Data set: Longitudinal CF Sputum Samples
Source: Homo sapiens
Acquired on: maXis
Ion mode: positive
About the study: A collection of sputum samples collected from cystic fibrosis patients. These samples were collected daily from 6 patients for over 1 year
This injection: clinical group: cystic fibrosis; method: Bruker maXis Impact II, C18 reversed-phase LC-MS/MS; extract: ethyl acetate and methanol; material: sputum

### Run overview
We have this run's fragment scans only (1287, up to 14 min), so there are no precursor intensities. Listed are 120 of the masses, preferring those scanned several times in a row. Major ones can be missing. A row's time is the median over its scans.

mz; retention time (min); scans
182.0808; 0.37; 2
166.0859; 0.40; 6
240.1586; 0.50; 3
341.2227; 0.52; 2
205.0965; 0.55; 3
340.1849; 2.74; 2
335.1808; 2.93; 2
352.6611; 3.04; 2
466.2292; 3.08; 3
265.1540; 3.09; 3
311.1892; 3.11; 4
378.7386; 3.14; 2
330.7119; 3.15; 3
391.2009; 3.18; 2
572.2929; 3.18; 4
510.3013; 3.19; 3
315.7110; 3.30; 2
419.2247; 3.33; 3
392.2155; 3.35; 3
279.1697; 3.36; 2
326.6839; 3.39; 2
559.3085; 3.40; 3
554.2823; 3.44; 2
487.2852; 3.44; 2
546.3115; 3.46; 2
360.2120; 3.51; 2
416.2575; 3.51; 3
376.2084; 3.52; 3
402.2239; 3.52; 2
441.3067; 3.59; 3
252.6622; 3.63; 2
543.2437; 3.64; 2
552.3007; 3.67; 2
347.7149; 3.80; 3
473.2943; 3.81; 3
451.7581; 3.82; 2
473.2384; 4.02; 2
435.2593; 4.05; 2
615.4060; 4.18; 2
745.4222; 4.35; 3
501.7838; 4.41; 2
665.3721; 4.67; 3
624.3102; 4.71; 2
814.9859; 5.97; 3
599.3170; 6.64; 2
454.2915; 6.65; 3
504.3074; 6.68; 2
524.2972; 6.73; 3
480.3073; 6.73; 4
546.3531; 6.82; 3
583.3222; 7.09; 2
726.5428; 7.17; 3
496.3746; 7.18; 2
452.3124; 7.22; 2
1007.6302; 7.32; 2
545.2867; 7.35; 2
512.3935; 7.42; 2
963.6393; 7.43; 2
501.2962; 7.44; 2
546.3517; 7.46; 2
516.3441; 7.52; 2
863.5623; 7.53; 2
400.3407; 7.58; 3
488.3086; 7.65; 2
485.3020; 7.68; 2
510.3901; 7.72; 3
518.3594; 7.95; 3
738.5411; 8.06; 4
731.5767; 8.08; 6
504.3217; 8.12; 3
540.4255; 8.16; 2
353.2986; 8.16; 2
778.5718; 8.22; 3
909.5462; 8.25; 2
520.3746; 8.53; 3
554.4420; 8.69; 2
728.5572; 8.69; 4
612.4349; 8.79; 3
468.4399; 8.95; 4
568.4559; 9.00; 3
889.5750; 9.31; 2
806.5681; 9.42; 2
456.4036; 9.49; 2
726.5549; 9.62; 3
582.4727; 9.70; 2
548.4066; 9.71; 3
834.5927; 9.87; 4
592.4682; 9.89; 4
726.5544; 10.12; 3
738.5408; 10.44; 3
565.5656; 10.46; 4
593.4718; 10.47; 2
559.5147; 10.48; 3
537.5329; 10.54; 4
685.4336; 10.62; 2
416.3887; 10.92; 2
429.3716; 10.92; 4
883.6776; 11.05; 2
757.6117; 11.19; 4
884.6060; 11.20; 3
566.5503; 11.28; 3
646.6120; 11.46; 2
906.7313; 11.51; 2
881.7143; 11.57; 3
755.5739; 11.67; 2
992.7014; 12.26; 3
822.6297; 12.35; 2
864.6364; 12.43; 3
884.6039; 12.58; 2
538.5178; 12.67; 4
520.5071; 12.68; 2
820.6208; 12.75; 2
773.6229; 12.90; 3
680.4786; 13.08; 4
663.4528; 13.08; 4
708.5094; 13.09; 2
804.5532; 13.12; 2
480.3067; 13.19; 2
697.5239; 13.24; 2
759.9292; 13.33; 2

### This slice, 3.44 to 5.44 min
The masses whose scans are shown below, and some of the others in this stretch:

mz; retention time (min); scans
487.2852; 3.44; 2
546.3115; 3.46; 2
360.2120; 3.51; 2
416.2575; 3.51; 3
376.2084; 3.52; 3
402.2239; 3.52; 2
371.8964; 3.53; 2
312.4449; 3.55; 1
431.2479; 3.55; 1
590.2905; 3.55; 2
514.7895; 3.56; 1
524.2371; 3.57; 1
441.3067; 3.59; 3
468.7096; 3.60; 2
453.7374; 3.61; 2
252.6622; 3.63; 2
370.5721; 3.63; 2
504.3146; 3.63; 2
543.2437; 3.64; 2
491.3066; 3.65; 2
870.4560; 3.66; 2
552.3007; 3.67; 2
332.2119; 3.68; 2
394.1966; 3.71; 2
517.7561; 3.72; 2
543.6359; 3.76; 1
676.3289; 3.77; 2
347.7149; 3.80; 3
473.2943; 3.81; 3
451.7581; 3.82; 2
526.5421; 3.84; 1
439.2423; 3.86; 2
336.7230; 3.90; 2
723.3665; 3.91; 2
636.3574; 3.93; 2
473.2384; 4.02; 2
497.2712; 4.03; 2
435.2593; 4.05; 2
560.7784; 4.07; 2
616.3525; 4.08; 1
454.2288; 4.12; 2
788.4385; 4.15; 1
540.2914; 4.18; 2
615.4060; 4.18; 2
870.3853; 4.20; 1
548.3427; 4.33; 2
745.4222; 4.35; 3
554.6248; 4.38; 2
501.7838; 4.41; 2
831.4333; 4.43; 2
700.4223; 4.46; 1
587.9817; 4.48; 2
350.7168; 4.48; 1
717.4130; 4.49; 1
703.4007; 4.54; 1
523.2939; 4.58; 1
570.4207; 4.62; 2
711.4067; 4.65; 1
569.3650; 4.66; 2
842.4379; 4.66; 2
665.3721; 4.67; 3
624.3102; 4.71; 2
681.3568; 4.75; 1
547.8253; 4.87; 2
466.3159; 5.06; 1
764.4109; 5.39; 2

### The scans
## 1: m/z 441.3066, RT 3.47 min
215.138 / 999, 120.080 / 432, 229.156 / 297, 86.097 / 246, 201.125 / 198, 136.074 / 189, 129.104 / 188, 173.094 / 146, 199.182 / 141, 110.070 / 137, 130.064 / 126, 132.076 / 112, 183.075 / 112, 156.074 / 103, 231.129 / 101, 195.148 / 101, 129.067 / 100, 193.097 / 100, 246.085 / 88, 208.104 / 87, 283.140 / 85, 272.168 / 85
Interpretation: Tentative composition C22H41N4O5+. A better scan would help confirm this. (p = 0.70).
Assigned peaks:
86.097 C5H12N+
110.070 C5H8N3+
120.080 C8H10N+
130.064 C9H8N+
132.076 C4H10N3O2+
136.074 C6H8N4+•
173.094 C10H11N3+•
183.075 C8H11N2O3+
193.097 C10H13N2O2+
201.125 C12H15N3+•
215.138 C10H19N2O3+
229.156 C14H19N3+•
283.140 C12H19N4O4+ (C10H22O lost)

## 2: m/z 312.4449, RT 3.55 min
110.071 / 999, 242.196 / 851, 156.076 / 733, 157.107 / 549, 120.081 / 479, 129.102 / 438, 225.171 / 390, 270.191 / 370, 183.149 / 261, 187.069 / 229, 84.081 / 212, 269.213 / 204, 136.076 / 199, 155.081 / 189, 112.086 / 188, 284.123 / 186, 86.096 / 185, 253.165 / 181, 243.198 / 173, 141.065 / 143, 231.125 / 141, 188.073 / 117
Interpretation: Small ions: 112.086 C5H10N3+, 110.071 C5H8N3+, 86.096 C5H12N+, 84.081 C5H10N+. No formula scored well. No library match.

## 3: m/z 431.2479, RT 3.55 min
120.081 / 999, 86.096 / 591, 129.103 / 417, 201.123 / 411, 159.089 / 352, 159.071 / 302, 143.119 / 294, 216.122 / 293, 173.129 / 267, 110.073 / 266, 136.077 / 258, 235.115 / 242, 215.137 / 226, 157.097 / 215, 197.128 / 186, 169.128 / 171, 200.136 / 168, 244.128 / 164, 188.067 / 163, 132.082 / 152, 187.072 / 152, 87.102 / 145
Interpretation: Small ions: 173.129 C8H17N2O2+, 157.097 C7H13N2O2+, 120.081 C8H10N+, 86.096 C5H12N+. No formula scored well. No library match.

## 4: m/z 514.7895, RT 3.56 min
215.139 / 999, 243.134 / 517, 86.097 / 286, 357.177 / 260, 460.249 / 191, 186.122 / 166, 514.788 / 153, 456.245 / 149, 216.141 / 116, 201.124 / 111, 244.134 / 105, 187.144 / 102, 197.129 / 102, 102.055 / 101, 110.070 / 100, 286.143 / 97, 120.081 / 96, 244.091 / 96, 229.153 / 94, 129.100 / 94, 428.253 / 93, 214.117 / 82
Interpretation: Small ions: 120.081 C8H10N+. No formula scored well. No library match.

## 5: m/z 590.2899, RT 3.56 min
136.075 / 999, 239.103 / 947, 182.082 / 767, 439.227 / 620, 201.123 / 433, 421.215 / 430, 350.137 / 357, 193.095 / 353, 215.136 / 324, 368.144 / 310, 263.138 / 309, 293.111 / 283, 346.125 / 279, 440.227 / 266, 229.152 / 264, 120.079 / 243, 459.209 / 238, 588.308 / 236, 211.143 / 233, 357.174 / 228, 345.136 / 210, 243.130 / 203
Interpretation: Small ions: 136.075 C8H10NO+. No formula scored well. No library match.

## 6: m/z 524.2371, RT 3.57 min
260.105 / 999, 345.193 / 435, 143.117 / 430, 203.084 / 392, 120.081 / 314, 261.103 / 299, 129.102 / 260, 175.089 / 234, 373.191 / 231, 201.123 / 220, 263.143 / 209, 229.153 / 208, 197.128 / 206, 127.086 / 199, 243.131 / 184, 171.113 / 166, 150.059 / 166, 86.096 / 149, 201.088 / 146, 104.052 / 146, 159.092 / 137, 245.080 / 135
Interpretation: Small ions: 159.092 C10H11N2+, 129.102 C6H13N2O+, 127.086 C6H11N2O+, 86.096 C5H12N+. No formula scored well. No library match.

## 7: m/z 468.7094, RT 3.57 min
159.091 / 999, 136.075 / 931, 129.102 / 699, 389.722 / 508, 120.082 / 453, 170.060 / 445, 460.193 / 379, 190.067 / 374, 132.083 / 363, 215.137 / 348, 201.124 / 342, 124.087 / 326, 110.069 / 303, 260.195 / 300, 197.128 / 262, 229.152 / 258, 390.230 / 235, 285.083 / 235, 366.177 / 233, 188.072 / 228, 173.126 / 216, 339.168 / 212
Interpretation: Small ions: 159.091 C10H11N2+, 136.075 C8H10NO+, 129.102 C6H13N2O+. No formula scored well. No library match.

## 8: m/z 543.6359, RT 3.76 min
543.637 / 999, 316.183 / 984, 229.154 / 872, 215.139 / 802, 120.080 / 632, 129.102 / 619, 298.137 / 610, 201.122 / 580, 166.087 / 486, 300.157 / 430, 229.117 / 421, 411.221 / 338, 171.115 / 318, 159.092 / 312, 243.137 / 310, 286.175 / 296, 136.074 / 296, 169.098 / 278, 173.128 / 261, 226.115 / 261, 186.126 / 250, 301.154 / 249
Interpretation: Small ions: 173.128 C8H17N2O2+, 129.102 C6H13N2O+. No formula scored well. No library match.

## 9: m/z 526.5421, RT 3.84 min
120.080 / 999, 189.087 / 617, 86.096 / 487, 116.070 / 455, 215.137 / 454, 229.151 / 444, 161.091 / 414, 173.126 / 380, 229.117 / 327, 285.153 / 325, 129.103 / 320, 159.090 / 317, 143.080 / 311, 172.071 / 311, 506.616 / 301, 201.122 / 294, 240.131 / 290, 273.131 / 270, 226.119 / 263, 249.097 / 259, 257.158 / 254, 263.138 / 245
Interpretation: Small ions: 172.071 C6H10N3O3+, 161.091 C6H13N2O3+, 120.080 C8H10N+, 116.070 C5H10NO2+, 86.096 C5H12N+. No formula scored well. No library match.

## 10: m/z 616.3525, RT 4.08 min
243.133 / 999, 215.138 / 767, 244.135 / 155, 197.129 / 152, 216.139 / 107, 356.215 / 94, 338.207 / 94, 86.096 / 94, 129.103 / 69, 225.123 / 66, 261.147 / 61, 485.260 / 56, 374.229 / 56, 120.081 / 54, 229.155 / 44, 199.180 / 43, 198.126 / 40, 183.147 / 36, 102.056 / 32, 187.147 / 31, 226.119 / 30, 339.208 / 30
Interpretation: C28H50N5O10+; most likely C28H49N5O10 as [M+H]+. No structure assigned. (p = 0.97).
Assigned peaks:
86.096 C5H12N+
120.081 C8H10N+
197.129 C10H17N2O2+
198.126 C14H16N+
199.180 C11H23N2O+
215.138 C10H19N2O3+
225.123 C11H17N2O3+
243.133 C11H19N2O4+
338.207 C17H28N3O4+
485.260 C22H37N4O8+ (C6H13NO2 lost)

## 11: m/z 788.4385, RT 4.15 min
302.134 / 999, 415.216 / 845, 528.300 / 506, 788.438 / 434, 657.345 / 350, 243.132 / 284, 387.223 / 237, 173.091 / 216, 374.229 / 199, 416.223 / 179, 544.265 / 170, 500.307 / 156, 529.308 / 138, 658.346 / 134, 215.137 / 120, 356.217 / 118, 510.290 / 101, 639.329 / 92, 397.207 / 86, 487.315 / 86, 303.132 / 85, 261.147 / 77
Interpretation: C35H62N7O13+; most likely C35H61N7O13 as [M+H]+. No structure assigned. (p = 0.93). Class: Carboxylic acids and derivatives.
Assigned peaks:
173.091 C7H13N2O3+
243.132 C9H17N5O3+•
302.134 C12H20N3O6+
303.132 C16H19N2O4+
356.217 C17H30N3O5+
387.223 C17H31N4O6+
416.223 C15H34N3O10+
487.315 C28H43N2O5+
500.307 C23H42N5O7+
528.300 C23H46NO12+
788.438 precursor

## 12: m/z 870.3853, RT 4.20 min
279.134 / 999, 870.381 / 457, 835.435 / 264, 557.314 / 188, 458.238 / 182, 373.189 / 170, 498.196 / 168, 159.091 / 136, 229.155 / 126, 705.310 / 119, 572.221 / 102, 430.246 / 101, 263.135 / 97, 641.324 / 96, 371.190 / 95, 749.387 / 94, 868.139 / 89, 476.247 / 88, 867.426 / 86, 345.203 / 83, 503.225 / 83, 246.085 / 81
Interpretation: Small ions: 159.091 C10H11N2+. No formula scored well. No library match.

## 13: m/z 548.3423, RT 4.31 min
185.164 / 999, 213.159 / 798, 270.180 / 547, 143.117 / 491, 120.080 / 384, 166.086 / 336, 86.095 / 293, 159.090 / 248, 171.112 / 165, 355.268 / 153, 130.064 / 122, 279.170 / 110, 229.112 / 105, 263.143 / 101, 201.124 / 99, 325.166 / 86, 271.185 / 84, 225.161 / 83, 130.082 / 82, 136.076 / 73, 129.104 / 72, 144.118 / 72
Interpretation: C28H46N5O6+; most likely C28H45N5O6 as [M+H]+. No structure assigned. (p = 0.95). Class: Polypeptides.
Assigned peaks:
86.095 C5H12N+
120.080 C8H10N+
130.064 C9H8N+
136.076 C8H10NO+
143.117 C7H15N2O+
166.086 C9H12NO2+
171.112 C8H15N2O2+
185.164 C10H21N2O+
201.124 C9H17N2O3+
213.159 C11H21N2O2+
263.143 C19H19O+
270.180 C13H24N3O3+
279.170 C15H23N2O3+

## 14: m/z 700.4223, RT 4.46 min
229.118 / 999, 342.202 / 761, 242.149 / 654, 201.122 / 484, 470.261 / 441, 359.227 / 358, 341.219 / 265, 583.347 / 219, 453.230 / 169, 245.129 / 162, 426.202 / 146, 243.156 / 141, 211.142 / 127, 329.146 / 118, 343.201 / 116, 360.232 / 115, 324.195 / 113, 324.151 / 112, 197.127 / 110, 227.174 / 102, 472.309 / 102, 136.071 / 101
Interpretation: Composition C32H58N7O10+; not identified further. (p = 0.97).
Assigned peaks:
136.071 C3H10N3O3+
197.127 C8H15N5O+•
211.142 C9H17N5O+•
227.174 C12H23N2O2+
229.118 C10H17N2O4+
242.149 C11H20N3O3+
243.156 C9H19N6O2+
324.151 C10H22N5O7+
324.195 C21H26NO2+
329.146 C15H23NO7+•
341.219 C18H31NO5+•
343.201 C20H27N2O3+
359.227 C14H29N7O4+•
453.230 C16H33N6O9+
472.309 C17H42N7O8+

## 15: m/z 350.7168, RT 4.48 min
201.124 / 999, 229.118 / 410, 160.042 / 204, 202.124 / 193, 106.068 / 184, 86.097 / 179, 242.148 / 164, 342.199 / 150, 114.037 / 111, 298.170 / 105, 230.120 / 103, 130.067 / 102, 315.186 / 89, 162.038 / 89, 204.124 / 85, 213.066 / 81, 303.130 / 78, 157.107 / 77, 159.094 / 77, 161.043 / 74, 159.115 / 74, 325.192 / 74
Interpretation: Small ions: 86.097 C5H12N+. No formula scored well. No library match.

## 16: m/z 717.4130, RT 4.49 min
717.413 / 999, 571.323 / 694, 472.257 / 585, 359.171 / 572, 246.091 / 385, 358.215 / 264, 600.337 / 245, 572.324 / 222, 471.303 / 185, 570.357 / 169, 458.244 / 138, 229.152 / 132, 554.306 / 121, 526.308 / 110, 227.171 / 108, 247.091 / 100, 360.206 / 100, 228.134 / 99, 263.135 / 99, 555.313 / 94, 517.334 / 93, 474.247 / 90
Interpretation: No formula scored well. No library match.

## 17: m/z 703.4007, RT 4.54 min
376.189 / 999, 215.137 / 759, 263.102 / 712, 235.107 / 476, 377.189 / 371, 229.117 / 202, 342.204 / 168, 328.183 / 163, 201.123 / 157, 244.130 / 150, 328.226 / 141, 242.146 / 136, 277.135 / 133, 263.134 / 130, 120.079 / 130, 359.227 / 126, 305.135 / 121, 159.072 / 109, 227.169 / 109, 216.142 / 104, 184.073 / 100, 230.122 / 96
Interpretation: C35H55N6O9+; most likely C35H54N6O9 as [M+H]+. No structure assigned. A better scan would help confirm this. (p = 0.91).
Assigned peaks:
201.123 C9H17N2O3+
229.117 C10H17N2O4+
235.107 C12H15N2O3+
242.146 C6H20N5O5+
263.102 C13H15N2O4+
263.134 C9H19N4O5+
305.135 C13H17N6O3+
328.226 C21H30NO2+
376.189 C22H24N4O2+•

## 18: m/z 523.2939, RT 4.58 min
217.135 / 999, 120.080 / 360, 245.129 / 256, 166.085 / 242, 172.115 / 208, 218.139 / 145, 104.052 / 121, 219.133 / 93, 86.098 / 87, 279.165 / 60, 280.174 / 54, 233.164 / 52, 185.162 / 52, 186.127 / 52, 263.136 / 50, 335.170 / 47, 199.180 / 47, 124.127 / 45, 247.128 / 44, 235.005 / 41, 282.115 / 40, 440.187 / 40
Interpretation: Tentative composition C26H43N4O5S+. (p = 0.58).
Assigned peaks:
120.080 C8H10N+
166.085 C9H12NO2+
172.115 C9H18NS+
186.127 C13H16N+
199.180 C11H23N2O+
217.135 C10H21N2OS+
219.133 C9H19N2O4+
233.164 C14H21N2O+
235.005 C11H7O4S+
245.129 C14H17N2O2+
247.128 C10H19N2O5+
279.165 C10H23N4O5+
282.115 C14H20NO3S+
335.170 C16H23N4O4+ (C10H20OS lost)

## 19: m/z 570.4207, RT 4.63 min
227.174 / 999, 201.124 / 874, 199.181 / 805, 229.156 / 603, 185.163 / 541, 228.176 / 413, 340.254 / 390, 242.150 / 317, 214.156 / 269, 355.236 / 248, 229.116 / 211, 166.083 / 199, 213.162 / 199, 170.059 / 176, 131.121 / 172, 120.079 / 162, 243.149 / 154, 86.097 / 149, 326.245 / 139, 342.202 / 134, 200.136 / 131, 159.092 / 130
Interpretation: Tentative composition C29H56N5O6+. A better scan would help confirm this. (p = 0.80).
Assigned peaks:
159.092 C10H11N2+
170.059 C11H8NO+
201.124 C9H17N2O3+
229.116 C8H15N5O3+•
242.150 C11H20N3O3+
243.149 C15H19N2O+
340.254 C13H34N5O5+
342.202 C16H28N3O5+
Chance of each structure for C29H55N5O6 [M+H]+:
CC(C)CC(N)C(=O)NC(C(=O)NC(CC(C)C)C(=O)NC(CC(C)C)C(=O)NC(CC(C)C)C(=O)O)C(C)C 9%
CCC(C)C(N)C(=O)NC(C(=O)NC(C(=O)NC(C(=O)NC(C(=O)O)C(C)C)C(C)CC)C(C)CC)C(C)CC 5%
CCC(C)C(N)C(=O)NC(C(=O)NC(C(=O)NC(C(=O)NC(C(=O)O)C(C)CC)C(C)CC)C(C)CC)C(C)C 4%
CCC(C)C(NC(=O)C(N)CC(C)C)C(=O)NC(C(=O)NC(C(=O)NC(C(=O)O)C(C)C)C(C)CC)C(C)CC (in silico) 3%
other 79%

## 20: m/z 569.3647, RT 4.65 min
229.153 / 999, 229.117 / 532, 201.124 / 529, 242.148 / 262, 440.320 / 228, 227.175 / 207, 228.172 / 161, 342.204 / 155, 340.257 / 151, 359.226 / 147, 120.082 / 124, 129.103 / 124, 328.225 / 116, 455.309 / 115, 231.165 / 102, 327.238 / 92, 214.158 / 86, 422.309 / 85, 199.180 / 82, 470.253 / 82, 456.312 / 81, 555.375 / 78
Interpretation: Tentative composition C27H49N6O7+. A better scan would help confirm this. (p = 0.80).
Assigned peaks:
129.103 C6H13N2O+
199.180 C11H23N2O+
214.158 C15H20N+
227.175 C12H23N2O2+
229.117 C10H17N2O4+
242.148 C9H18N6O2+•
327.238 C16H31N4O3+
340.257 C16H32N6O2+•
455.309 C22H41N5O5+•

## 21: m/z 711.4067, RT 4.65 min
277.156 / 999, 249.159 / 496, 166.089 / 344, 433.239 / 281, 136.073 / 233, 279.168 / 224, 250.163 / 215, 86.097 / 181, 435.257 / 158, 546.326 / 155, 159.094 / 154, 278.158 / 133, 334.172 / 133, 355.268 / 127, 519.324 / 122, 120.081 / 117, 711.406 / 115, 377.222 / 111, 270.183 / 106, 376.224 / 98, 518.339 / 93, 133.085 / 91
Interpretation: C37H55N6O8+; most likely C37H54N6O8 as [M+H]+. No structure assigned. A better scan would help confirm this. (p = 0.78).
Assigned peaks:
86.097 C5H12N+
120.081 C8H10N+
249.159 C14H21N2O2+
277.156 C18H19N3+•
279.168 C13H21N5O2+•
377.222 C24H29N2O2+
433.239 C17H33N6O7+
546.326 C28H44N5O6+ (C9H11NO2 lost)
711.406 precursor

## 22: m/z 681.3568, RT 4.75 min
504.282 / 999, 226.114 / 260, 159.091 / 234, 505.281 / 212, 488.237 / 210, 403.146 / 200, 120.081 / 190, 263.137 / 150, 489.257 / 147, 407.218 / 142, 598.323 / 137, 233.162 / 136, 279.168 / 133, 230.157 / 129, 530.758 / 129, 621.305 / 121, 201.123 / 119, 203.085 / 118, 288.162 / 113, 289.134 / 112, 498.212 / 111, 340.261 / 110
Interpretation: Small ions: 159.091 C10H11N2+, 120.081 C8H10N+. No formula scored well. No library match.

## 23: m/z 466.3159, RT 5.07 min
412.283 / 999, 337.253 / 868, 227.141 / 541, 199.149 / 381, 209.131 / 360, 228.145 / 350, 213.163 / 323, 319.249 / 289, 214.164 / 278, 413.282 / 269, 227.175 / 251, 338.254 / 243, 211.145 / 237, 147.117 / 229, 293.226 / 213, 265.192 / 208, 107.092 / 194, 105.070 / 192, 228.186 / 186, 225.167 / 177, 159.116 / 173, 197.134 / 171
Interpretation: Tentative composition C26H44NO6+. This ion alone may not settle the call.

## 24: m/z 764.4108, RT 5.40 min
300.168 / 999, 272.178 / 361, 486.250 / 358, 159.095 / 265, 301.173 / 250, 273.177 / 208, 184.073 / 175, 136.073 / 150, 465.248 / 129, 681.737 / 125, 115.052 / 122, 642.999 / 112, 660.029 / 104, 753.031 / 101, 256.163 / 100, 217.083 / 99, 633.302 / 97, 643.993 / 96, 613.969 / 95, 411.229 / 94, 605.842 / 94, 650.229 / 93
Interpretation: Tentative composition C43H54N7O6+. (p = 0.58).
Assigned peaks:
217.083 C9H9N6O+
256.163 C10H20N6O2+•
465.248 C26H33N4O4+

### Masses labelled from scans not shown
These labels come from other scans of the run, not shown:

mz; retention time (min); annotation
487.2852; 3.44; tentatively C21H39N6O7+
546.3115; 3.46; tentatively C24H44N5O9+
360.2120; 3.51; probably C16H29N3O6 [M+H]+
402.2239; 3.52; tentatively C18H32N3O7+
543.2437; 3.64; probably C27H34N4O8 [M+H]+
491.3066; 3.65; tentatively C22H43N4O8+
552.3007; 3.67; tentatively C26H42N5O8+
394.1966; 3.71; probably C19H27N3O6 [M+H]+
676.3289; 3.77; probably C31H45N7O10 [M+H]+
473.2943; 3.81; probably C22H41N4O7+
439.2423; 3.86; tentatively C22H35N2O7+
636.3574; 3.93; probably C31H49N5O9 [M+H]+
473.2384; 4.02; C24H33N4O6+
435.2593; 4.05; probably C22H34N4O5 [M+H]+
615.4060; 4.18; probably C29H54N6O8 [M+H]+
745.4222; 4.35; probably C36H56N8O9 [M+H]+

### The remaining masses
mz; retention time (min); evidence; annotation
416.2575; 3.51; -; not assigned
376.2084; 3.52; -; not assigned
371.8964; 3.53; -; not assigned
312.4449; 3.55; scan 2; not assigned
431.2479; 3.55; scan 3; not assigned
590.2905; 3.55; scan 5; not assigned
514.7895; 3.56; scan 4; not assigned
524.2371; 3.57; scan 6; not assigned
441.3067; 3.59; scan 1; tentatively C22H41N4O5+
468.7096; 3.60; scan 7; not assigned
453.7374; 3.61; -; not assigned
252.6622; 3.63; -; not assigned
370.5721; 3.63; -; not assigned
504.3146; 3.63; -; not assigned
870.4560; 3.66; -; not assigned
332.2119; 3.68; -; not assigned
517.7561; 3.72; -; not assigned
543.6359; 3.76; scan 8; not assigned
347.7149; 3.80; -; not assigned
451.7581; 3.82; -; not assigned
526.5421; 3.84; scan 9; not assigned
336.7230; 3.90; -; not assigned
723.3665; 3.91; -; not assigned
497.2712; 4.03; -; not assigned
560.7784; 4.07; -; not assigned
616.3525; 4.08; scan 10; probably C28H49N5O10 [M+H]+
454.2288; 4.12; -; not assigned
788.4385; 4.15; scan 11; probably C35H61N7O13 [M+H]+
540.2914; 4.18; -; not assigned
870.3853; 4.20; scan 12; not assigned
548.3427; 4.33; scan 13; probably C28H45N5O6 [M+H]+
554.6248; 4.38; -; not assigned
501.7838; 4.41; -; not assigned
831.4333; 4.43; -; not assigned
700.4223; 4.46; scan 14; C32H58N7O10+
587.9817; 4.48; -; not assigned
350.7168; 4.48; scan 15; not assigned
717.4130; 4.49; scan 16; not assigned
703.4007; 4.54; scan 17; probably C35H54N6O9 [M+H]+
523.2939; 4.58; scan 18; tentatively C26H43N4O5S+
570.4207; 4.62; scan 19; tentatively C29H56N5O6+
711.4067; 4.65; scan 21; probably C37H54N6O8 [M+H]+
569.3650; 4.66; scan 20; tentatively C27H49N6O7+
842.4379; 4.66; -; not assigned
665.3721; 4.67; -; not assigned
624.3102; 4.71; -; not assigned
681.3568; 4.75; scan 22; not assigned
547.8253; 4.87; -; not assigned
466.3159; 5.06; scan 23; tentatively C26H44NO6+
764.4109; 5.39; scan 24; tentatively C43H54N7O6+